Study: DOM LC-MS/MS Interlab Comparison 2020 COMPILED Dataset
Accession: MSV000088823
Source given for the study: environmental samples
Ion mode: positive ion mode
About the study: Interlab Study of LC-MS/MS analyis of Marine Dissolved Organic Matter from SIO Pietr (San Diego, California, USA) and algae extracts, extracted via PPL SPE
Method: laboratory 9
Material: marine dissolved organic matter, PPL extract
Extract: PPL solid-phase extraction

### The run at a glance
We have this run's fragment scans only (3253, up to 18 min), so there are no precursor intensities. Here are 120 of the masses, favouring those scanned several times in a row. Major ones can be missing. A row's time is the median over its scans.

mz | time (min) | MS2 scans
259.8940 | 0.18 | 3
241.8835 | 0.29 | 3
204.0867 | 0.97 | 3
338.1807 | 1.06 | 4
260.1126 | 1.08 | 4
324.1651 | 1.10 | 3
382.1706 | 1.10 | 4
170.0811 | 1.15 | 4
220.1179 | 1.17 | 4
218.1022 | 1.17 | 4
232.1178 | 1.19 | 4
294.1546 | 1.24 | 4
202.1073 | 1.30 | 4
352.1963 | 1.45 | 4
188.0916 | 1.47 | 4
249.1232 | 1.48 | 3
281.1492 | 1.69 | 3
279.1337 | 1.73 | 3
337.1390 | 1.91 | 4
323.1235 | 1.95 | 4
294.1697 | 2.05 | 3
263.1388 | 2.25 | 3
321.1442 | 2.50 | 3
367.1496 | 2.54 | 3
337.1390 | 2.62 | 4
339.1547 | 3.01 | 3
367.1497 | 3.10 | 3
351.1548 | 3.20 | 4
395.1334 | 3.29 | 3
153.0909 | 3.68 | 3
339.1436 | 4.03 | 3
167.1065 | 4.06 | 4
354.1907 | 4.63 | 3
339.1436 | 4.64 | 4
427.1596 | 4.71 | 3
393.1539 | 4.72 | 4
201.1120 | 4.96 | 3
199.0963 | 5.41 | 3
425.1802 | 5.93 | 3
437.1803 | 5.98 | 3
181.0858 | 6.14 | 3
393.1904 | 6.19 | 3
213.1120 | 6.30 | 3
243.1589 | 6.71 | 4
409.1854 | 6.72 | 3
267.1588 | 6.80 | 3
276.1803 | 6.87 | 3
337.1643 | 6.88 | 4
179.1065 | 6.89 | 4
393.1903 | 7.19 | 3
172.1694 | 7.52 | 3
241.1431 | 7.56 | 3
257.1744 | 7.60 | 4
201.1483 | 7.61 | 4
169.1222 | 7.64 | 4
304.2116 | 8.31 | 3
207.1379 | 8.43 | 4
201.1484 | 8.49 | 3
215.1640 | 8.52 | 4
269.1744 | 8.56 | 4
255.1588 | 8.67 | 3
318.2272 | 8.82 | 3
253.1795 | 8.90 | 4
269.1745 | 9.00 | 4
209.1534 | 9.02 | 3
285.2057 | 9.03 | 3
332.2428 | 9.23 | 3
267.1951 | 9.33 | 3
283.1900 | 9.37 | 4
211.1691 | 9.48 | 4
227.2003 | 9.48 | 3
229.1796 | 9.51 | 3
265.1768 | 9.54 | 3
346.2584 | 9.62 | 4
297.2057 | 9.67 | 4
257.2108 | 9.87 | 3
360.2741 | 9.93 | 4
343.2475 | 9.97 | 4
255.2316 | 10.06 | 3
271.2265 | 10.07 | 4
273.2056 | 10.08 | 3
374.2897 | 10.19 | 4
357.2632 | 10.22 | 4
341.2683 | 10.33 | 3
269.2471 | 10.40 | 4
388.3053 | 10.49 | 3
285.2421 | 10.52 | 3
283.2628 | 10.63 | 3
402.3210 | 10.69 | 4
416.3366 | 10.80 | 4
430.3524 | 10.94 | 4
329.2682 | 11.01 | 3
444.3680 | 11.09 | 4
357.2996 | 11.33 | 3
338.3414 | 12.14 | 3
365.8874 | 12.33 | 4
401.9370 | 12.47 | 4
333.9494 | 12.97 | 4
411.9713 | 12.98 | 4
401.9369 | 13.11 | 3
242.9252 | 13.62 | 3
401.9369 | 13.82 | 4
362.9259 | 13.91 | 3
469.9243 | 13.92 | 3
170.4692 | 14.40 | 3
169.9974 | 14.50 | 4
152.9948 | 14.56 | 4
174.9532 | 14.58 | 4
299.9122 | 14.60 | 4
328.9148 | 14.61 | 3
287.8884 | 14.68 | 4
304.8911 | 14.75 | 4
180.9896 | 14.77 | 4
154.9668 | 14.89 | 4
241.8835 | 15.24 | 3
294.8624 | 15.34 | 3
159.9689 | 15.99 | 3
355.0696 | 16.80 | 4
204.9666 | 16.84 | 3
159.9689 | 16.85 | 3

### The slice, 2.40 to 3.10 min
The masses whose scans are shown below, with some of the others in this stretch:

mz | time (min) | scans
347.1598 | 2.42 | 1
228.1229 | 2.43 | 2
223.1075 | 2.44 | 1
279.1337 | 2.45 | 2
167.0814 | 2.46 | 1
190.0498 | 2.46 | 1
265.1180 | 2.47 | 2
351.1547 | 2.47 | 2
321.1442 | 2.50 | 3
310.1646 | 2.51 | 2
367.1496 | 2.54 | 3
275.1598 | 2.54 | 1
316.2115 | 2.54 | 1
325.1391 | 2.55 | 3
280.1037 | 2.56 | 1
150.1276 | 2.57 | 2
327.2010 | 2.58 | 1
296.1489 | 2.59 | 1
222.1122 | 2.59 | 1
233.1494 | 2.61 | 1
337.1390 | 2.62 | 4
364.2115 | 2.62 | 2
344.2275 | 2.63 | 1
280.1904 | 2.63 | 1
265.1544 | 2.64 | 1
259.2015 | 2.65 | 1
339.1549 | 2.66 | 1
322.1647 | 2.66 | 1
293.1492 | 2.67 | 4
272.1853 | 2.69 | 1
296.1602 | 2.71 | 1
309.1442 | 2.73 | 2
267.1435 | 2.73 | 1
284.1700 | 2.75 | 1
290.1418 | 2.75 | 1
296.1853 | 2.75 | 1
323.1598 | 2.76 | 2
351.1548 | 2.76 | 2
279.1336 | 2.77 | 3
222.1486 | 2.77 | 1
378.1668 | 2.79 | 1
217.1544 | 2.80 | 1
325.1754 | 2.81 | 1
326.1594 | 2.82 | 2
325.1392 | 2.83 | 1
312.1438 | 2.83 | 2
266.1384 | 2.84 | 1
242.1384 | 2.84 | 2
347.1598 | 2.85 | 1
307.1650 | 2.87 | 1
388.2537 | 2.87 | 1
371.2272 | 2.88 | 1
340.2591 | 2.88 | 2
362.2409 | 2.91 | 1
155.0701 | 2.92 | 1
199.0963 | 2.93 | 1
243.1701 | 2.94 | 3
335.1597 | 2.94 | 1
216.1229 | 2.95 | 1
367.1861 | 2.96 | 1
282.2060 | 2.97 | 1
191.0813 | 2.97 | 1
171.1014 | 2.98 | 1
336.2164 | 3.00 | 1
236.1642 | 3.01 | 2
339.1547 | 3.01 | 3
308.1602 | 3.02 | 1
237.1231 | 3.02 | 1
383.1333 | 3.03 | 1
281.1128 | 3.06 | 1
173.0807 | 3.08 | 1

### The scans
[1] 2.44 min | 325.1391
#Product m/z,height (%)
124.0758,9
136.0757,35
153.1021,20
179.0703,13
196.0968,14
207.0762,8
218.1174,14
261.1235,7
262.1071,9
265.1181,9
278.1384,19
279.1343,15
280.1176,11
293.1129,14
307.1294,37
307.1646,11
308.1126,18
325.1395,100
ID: The ion is C15H21N2O6+.
Annotated peaks:
  124.0758 C7H10NO+
  136.0757 C8H10NO+
  153.1021 C8H13N2O+
  179.0703 C10H11O3+
  196.0968 C10H14NO3+
  207.0762 C10H11N2O3+
  218.1174 C13H16NO2+
  261.1235 C14H17N2O3+
  265.1181 C13H17N2O4+
  279.1343 C14H19N2O4+
  307.1294 C15H19N2O5+
  325.1395 precursor

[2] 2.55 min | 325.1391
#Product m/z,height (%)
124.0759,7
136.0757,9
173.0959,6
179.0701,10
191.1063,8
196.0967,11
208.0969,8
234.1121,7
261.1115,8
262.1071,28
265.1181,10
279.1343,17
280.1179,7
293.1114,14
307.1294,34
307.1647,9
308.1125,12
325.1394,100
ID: The ion is C15H21N2O6+.
Annotated peaks:
  124.0759 C7H10NO+
  136.0757 C8H10NO+
  173.0959 C12H13O+
  179.0701 C10H11O3+
  191.1063 C12H15O2+
  196.0967 C10H14NO3+
  208.0969 C11H14NO3+
  262.1071 C14H16NO4+
  265.1181 C13H17N2O4+
  279.1343 C14H19N2O4+
  280.1179 C14H18NO5+
  307.1294 C15H19N2O5+
  325.1394 precursor

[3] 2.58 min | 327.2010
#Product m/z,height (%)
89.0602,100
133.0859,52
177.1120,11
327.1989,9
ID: The ion is C14H31O8+. Class: Organooxygen compounds.
Annotated peaks:
  89.0602 C4H9O2+
  133.0859 C6H13O3+
  177.1120 C8H17O4+
  327.1989 precursor

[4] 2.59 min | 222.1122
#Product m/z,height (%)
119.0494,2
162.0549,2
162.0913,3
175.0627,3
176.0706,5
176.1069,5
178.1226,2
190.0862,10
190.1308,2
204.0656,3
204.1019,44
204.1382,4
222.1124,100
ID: C12H16NO3+; most likely C12H15NO3 as [M+H]+. No structure assigned.
Annotated peaks:
  119.0494 C8H7O+
  162.0549 C9H8NO2+
  162.0913 C10H12NO+
  176.0706 C10H10NO2+
  176.1069 C11H14NO+
  178.1226 C11H16NO+
  190.0862 C11H12NO2+
  204.1019 C12H14NO2+
  222.1124 precursor

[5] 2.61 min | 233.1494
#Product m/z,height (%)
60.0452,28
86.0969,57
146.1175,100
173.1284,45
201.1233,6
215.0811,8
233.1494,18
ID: C10H21N2O4+; most likely C10H20N2O4 as [M+H]+. No structure assigned.
Structure candidates for C10H20N2O4 [M+H]+, most likely first:
  CCC(C)C(NC(=O)C(N)CO)C(=O)OC (in silico) (12%)
  not listed (88%)
Annotated peaks:
  60.0452 C2H6NO+
  86.0969 C5H12N+
  146.1175 C7H16NO2+
  173.1284 C8H17N2O2+
  201.1233 C9H17N2O3+
  233.1494 precursor

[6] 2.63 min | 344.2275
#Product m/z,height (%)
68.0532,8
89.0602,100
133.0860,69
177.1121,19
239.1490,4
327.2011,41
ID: [M+NH4]+ of C14H30O8: heptaethylene glycol, OCCOCCOCCOCCOCCOCCOCCO.
Structure candidates for C14H30O8 [M+NH4]+, most likely first:
  heptaethylene glycol, OCCOCCOCCOCCOCCOCCOCCO (96%)
  not listed (4%)
Annotated peaks:
  89.0602 C4H9O2+ from *CCOCCO
  133.0860 C6H13O3+ from *CCOCCOCCO
  177.1121 C8H17O4+ from *CCOCCOCCOCCO
  239.1490 C10H23O6+ from *OCCOCCOCCOCCOCCO

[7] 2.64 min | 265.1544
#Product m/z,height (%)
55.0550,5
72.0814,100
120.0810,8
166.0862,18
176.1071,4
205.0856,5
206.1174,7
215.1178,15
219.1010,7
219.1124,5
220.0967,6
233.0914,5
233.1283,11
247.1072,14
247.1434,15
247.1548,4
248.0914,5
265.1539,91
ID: C14H21N2O3+; most likely C14H20N2O3 as [M+H]+. No structure assigned.
Structure candidates for C14H20N2O3 [M+H]+, most likely first:
  Valylphenylalanine, CC(C)C(N)C(=O)NC(Cc1ccccc1)C(=O)O (12%)
  not listed (88%)
Annotated peaks:
  55.0550 C4H7+
  72.0814 C4H10N+
  120.0810 C8H10N+
  166.0862 C9H12NO2+
  176.1071 C11H14NO+
  205.0856 C12H13O3+
  206.1174 C12H16NO2+
  215.1178 C13H15N2O+
  219.1124 C12H15N2O2+
  220.0967 C12H14NO3+
  233.1283 C13H17N2O2+
  265.1539 precursor

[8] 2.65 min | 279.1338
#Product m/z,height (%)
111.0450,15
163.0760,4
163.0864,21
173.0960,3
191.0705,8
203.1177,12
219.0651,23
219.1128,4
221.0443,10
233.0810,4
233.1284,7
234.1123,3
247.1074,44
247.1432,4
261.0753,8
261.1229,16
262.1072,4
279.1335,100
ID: The ion is C14H19N2O4+.
Annotated peaks:
  111.0450 C6H7O2+
  163.0760 C10H11O2+
  163.0864 C9H11N2O+
  173.0960 C12H13O+
  191.0705 C11H11O3+
  203.1177 C12H15N2O+
  219.0651 C12H11O4+
  219.1128 C12H15N2O2+
  233.0810 C13H13O4+
  233.1284 C13H17N2O2+
  234.1123 C13H16NO3+
  247.1074 C13H15N2O3+
  262.1072 C14H16NO4+
  279.1335 precursor

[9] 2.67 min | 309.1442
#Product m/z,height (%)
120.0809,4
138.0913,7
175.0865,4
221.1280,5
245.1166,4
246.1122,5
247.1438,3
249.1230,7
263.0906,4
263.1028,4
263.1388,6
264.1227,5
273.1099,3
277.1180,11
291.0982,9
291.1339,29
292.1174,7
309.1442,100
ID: The ion is C15H21N2O5+.
Annotated peaks:
  120.0809 C8H10N+
  138.0913 C8H12NO+
  175.0865 C10H11N2O+
  221.1280 C12H17N2O2+
  246.1122 C14H16NO3+
  247.1438 C14H19N2O2+
  263.1028 C13H15N2O4+
  263.1388 C14H19N2O3+
  277.1180 C14H17N2O4+
  291.1339 C15H19N2O4+
  309.1442 precursor

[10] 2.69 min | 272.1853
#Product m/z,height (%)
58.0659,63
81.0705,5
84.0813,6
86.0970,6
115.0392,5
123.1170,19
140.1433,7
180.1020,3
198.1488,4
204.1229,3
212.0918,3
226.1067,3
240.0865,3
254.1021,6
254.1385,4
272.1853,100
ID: C14H26NO4+; most likely C14H25NO4 as [M+H]+. No structure assigned.
Structure candidates for C14H25NO4 [M+H]+, most likely first:
  CC1(C)CC(OC(=O)CCCC(=O)O)CC(C)(C)N1 (18%)
  COC(=O)CCC(=O)OC1CC(C)(C)NC(C)(C)C1 (7%)
  not listed (75%)
Annotated peaks:
  58.0659 C3H8N+
  81.0705 C6H9+
  84.0813 C5H10N+
  86.0970 C5H12N+
  115.0392 C5H7O3+
  123.1170 C9H15+
  140.1433 C9H18N+
  198.1488 C11H20NO2+
  204.1229 C9H18NO4+
  272.1853 precursor

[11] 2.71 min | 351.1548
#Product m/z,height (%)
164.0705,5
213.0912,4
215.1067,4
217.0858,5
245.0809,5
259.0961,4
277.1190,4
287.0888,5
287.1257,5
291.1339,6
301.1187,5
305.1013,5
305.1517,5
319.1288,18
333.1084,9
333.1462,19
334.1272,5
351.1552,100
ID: The ion is C17H23N2O6+.
Annotated peaks:
  164.0705 C9H10NO2+
  213.0912 C14H13O2+
  215.1067 C14H15O2+
  217.0858 C13H13O3+
  245.0809 C14H13O4+
  277.1190 C14H17N2O4+
  291.1339 C15H19N2O4+
  301.1187 C16H17N2O4+
  319.1288 C16H19N2O5+
  333.1462 C17H21N2O5+
  351.1552 precursor

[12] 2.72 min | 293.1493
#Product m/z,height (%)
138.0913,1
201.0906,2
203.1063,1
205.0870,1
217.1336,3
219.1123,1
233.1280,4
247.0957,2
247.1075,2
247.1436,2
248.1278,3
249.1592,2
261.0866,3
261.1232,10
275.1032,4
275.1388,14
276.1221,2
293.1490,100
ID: The ion is C15H21N2O4+.
Annotated peaks:
  138.0913 C8H12NO+
  201.0906 C13H13O2+
  203.1063 C13H15O2+
  205.0870 C12H13O3+
  217.1336 C13H17N2O+
  247.1075 C13H15N2O3+
  248.1278 C14H18NO3+
  261.1232 C14H17N2O3+
  275.1388 C15H19N2O3+
  293.1490 precursor

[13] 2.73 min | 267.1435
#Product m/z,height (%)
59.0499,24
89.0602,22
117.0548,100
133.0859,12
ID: The ion is C11H23O7+.
Annotated peaks:
  59.0499 C3H7O+
  89.0602 C4H9O2+
  117.0548 C5H9O3+
  133.0859 C6H13O3+

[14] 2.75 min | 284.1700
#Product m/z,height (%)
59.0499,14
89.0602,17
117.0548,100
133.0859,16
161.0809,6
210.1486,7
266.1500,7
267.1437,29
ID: [M+NH4]+ of C11H22O7; best candidate, uncertain: COC(=O)COCCOCCOCCOCCO.
Structure candidates for C11H22O7 [M+NH4]+, most likely first:
  COC(=O)COCCOCCOCCOCCO (68%)
  not listed (32%)
Annotated peaks:
  59.0499 C3H7O+
  89.0602 C4H9O2+
  117.0548 C5H9O3+
  133.0859 C6H13O3+
  267.1437 C11H23O7+

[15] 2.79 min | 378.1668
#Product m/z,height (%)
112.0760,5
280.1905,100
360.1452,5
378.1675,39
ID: Precursor loses H3PO4 to 280.1905. Small ions: 112.0760 C6H10NO+. No formula scored well. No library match.

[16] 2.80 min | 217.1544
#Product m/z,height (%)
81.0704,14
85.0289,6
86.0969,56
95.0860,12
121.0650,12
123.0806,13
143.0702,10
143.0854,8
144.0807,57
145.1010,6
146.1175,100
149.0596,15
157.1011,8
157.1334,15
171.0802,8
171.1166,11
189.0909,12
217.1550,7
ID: Best ion formula, uncertain: C10H21N2O3+.
Annotated peaks:
  81.0704 C6H9+
  85.0289 C4H5O2+
  86.0969 C5H12N+
  95.0860 C7H11+
  121.0650 C8H9O+
  123.0806 C8H11O+
  143.0702 C7H11O3+
  146.1175 C7H16NO2+
  157.1334 C8H17N2O+
  217.1550 precursor

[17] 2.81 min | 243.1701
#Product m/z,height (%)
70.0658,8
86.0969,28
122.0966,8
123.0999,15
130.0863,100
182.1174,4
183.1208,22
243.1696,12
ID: C12H23N2O3+; most likely C12H22N2O3 as [M+H]+. No structure assigned.
Structure candidates for C12H22N2O3 [M+H]+, most likely first:
  CCC(C)C(N)C(=O)N1CCCC1C(=O)OC (in silico) (13%)
  not listed (87%)
Annotated peaks:
  70.0658 C4H8N+
  86.0969 C5H12N+
  122.0966 C8H12N+
  130.0863 C6H12NO2+
  182.1174 C10H16NO2+
  243.1696 precursor

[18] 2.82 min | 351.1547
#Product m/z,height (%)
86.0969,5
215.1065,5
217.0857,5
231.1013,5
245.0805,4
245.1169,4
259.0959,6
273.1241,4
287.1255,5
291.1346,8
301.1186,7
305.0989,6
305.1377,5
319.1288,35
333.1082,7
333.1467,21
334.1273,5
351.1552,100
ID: The ion is C17H23N2O6+.
Annotated peaks:
  86.0969 C5H12N+
  215.1065 C14H15O2+
  217.0857 C13H13O3+
  231.1013 C14H15O3+
  273.1241 C15H17N2O3+
  287.1255 C12H19N2O6+
  291.1346 C15H19N2O4+
  301.1186 C16H17N2O4+
  319.1288 C16H19N2O5+
  351.1552 precursor

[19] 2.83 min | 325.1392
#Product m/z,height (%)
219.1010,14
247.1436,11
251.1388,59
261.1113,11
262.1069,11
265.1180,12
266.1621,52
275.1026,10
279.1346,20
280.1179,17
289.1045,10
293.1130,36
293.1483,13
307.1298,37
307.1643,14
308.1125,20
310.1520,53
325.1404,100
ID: The ion is C15H21N2O6+.
Annotated peaks:
  251.1388 C13H19N2O3+
  265.1180 C13H17N2O4+
  275.1026 C14H15N2O4+
  279.1346 C14H19N2O4+
  280.1179 C14H18NO5+
  293.1130 C14H17N2O5+
  307.1298 C15H19N2O5+
  325.1404 precursor

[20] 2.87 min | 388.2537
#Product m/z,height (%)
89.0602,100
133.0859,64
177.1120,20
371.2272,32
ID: [M+NH4]+ of C16H34O9: Octaethylene glycol, OCCOCCOCCOCCOCCOCCOCCOCCO.
Structure candidates for C16H34O9 [M+NH4]+, most likely first:
  Octaethylene glycol, OCCOCCOCCOCCOCCOCCOCCOCCO (92%)
  not listed (8%)
Annotated peaks:
  89.0602 C4H9O2+ from *CCOCCO
  133.0859 C6H13O3+ from *CCOCCOCCO
  177.1120 C8H17O4+ from *CCOCCOCCOCCO

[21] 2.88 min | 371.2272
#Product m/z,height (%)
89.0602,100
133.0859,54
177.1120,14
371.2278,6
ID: Elutes with scan 20, and the two masses fit one molecule, C16H34O9, as [M+NH4]+ there and [M+H]+ here. So this ion is probably C16H35O9+.
Annotated peaks:
  89.0602 C4H9O2+
  133.0859 C6H13O3+
  177.1120 C8H17O4+
  371.2278 precursor

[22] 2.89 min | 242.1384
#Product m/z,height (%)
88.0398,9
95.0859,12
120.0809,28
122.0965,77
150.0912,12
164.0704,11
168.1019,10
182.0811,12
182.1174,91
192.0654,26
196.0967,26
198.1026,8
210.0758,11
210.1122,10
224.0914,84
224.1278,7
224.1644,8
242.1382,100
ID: The ion is C12H20NO4+. Another ion of the same compound would help confirm this.
Annotated peaks:
  88.0398 C3H6NO2+
  95.0859 C7H11+
  120.0809 C8H10N+
  122.0965 C8H12N+
  150.0912 C9H12NO+
  164.0704 C9H10NO2+
  168.1019 C9H14NO2+
  182.0811 C9H12NO3+
  182.1174 C10H16NO2+
  196.0967 C10H14NO3+
  210.1122 C11H16NO3+
  224.1278 C12H18NO3+
  242.1382 precursor

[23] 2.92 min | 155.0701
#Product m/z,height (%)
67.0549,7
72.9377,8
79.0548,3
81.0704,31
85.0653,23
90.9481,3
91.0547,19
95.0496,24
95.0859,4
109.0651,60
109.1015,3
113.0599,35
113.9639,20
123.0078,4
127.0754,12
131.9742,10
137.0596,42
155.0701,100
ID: The ion is C8H11O3+.
Annotated peaks:
  67.0549 C5H7+
  79.0548 C6H7+
  81.0704 C6H9+
  85.0653 C5H9O+
  91.0547 C7H7+
  95.0496 C6H7O+
  109.0651 C7H9O+
  113.0599 C6H9O2+
  127.0754 C7H11O2+
  137.0596 C8H9O2+
  155.0701 precursor

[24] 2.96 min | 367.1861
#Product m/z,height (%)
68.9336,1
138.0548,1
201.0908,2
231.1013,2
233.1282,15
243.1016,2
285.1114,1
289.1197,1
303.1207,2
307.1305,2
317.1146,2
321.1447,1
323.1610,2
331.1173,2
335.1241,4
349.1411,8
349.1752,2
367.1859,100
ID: The ion is C18H27N2O6+. Another ion of the same compound would help confirm this.
Annotated peaks:
  138.0548 C7H8NO2+
  201.0908 C13H13O2+
  231.1013 C14H15O3+
  233.1282 C13H17N2O2+
  243.1016 C15H15O3+
  289.1197 C15H17N2O4+
  307.1305 C15H19N2O5+
  321.1447 C16H21N2O5+
  323.1610 C16H23N2O5+
  367.1859 precursor

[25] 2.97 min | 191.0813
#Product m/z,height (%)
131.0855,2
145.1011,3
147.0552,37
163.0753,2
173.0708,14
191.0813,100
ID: C10H11N2O2+; most likely C10H10N2O2 as [M+H]+. No structure assigned.
Structure candidates for C10H10N2O2 [M+H]+, most likely first:
  3-(2-Hydroxyethyl)quinazolin-4(3H)-one, O=c1c2ccccc2ncn1CCO (11%)
  2-[(1S)-1-hydroxyethyl]-1H-quinazolin-4-one, CC(O)c1nc(O)c2ccccc2n1 (5%)
  not listed (84%)
Annotated peaks:
  147.0552 C8H7N2O+
  173.0708 C10H9N2O+
  191.0813 precursor

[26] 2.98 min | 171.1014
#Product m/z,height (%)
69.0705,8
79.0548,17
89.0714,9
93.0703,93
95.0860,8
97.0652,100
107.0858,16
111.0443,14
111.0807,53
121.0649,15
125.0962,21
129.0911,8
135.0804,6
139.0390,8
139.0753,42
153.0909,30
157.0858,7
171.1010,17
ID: Level 3: related to the [M+H]+ ion of Methyl jasmonate, CCC=CCC1C(=O)CCC1CC(=O)OC, with -C4H6 (-54.0470 Da). 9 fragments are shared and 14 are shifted. Likely C9H14O3, observed as [M+H]+. The scaffold is a hypothesis.
Annotated peaks:
  69.0705 C5H9+
  79.0548 C6H7+
  93.0703 C7H9+
  95.0860 C7H11+
  97.0652 C6H9O+
  107.0858 C8H11+
  111.0443 C6H7O2+
  111.0807 C7H11O+
  121.0649 C8H9O+
  135.0804 C9H11O+
  139.0753 C8H11O2+
  153.0909 C9H13O2+
  171.1010 precursor

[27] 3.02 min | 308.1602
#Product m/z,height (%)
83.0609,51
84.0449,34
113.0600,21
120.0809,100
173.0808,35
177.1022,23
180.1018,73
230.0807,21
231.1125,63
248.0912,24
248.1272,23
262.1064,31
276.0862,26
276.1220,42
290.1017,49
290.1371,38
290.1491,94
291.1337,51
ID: C15H22N3O4+; most likely C15H21N3O4 as [M+H]+. No structure assigned.

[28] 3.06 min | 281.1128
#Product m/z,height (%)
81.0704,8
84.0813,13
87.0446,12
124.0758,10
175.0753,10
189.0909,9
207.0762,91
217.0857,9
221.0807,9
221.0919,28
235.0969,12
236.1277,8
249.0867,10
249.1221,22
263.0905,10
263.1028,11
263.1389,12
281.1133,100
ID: C13H17N2O5+; most likely C13H16N2O5 as [M+H]+. No structure assigned.
Annotated peaks:
  81.0704 C6H9+
  84.0813 C5H10N+
  87.0446 C4H7O2+
  124.0758 C7H10NO+
  175.0753 C11H11O2+
  189.0909 C12H13O2+
  207.0762 C10H11N2O3+
  221.0807 C12H13O4+
  221.0919 C11H13N2O3+
  249.0867 C12H13N2O4+
  263.1028 C13H15N2O4+
  281.1133 precursor

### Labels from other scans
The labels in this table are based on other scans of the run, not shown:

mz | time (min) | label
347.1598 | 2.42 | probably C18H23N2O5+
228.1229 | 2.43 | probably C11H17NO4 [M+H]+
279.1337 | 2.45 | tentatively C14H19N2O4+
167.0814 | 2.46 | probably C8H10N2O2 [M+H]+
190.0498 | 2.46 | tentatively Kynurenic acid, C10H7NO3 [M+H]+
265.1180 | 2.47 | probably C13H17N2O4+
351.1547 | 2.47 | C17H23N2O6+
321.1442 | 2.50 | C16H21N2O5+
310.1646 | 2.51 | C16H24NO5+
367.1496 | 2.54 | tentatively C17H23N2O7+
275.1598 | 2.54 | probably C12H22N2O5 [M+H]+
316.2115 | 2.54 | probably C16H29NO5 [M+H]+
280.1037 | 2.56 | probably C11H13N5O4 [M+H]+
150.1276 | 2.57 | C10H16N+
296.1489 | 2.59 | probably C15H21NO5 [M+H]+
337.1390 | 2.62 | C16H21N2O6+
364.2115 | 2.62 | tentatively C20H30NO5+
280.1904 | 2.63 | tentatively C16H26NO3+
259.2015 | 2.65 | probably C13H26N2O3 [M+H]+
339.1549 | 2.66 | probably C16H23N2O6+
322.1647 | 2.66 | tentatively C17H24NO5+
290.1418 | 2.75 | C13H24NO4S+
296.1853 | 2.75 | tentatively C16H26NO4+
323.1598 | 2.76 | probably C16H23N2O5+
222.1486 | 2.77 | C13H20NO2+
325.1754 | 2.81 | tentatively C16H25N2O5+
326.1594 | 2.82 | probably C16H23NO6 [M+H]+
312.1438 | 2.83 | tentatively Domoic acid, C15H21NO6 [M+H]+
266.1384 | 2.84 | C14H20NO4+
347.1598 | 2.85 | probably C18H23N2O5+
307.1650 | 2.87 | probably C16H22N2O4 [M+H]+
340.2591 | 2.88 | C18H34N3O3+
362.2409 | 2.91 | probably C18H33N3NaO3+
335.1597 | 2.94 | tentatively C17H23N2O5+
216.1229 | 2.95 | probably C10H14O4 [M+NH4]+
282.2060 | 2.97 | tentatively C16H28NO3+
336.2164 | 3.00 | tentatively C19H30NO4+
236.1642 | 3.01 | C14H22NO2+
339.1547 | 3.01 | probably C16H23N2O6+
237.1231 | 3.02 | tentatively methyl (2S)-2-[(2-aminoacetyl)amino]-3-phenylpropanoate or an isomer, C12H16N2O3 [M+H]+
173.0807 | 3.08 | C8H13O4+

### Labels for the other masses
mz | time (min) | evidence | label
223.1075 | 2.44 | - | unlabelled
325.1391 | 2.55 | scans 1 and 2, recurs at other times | C15H21N2O6+ (perhaps background, or a peak's tail)
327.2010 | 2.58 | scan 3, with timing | probably [M+H]+ of the molecule that gives 344.2275 (heptaethylene glycol), usually a lab contaminant
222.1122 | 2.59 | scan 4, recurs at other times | probably C12H15NO3 [M+H]+ (perhaps background, or a peak's tail)
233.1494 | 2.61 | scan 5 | probably C10H20N2O4 [M+H]+
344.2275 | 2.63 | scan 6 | heptaethylene glycol, C14H30O8 [M+NH4]+, usually a lab contaminant
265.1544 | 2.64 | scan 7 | probably C14H20N2O3 [M+H]+
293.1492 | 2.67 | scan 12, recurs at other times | C15H21N2O4+ (perhaps background, or a peak's tail)
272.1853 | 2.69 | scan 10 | probably C14H25NO4 [M+H]+
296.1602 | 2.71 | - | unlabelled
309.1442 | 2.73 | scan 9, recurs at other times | C15H21N2O5+ (perhaps background, or a peak's tail)
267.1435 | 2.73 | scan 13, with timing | probably [M+H]+ of the molecule that gives 284.1700 (tentatively COC(=O)COCCOCCOCCOCCO), usually a lab contaminant
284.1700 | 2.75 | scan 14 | tentatively COC(=O)COCCOCCOCCOCCO, C11H22O7 [M+NH4]+, usually a lab contaminant
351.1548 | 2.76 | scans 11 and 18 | C17H23N2O6+
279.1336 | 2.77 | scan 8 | C14H19N2O4+
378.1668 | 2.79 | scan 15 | unlabelled
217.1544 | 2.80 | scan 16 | tentatively C10H21N2O3+
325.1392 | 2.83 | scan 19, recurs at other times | C15H21N2O6+ (perhaps background, or a peak's tail)
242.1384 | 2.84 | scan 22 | probably C12H20NO4+
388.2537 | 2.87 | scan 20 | Octaethylene glycol, C16H34O9 [M+NH4]+, usually a lab contaminant
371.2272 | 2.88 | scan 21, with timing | probably [M+H]+ of the molecule that gives 388.2537 (Octaethylene glycol), usually a lab contaminant
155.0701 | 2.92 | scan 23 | C8H11O3+
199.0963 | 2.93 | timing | probably [M+H]+ of the molecule that gives 216.1229 (C10H14O4)
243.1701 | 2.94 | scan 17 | probably C12H22N2O3 [M+H]+
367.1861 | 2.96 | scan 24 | probably C18H27N2O6+
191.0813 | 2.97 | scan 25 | probably C10H10N2O2 [M+H]+
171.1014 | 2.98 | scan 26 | probably C9H14O3 [M+H]+
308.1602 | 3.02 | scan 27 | probably C15H21N3O4 [M+H]+
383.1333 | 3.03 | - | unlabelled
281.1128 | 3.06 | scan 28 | probably C13H16N2O5 [M+H]+

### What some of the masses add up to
- At 2.63 min, 2 masses probably come from one molecule, heptaethylene glycol (C14H30O8), usually a lab contaminant: 344.2275 [M+NH4]+ and 327.2010 [M+H]+.
- At 2.75 min, 2 masses probably come from one molecule, tentatively COC(=O)COCCOCCOCCOCCO (C11H22O7), usually a lab contaminant: 284.1700 [M+NH4]+ and 267.1435 [M+H]+.
- At 2.87 min, 2 masses probably come from one molecule, Octaethylene glycol (C16H34O9), usually a lab contaminant: 388.2537 [M+NH4]+ and 371.2272 [M+H]+.
- At 2.95 min, 2 masses probably come from one molecule, C10H14O4: 216.1229 [M+NH4]+ and 199.0963 [M+H]+.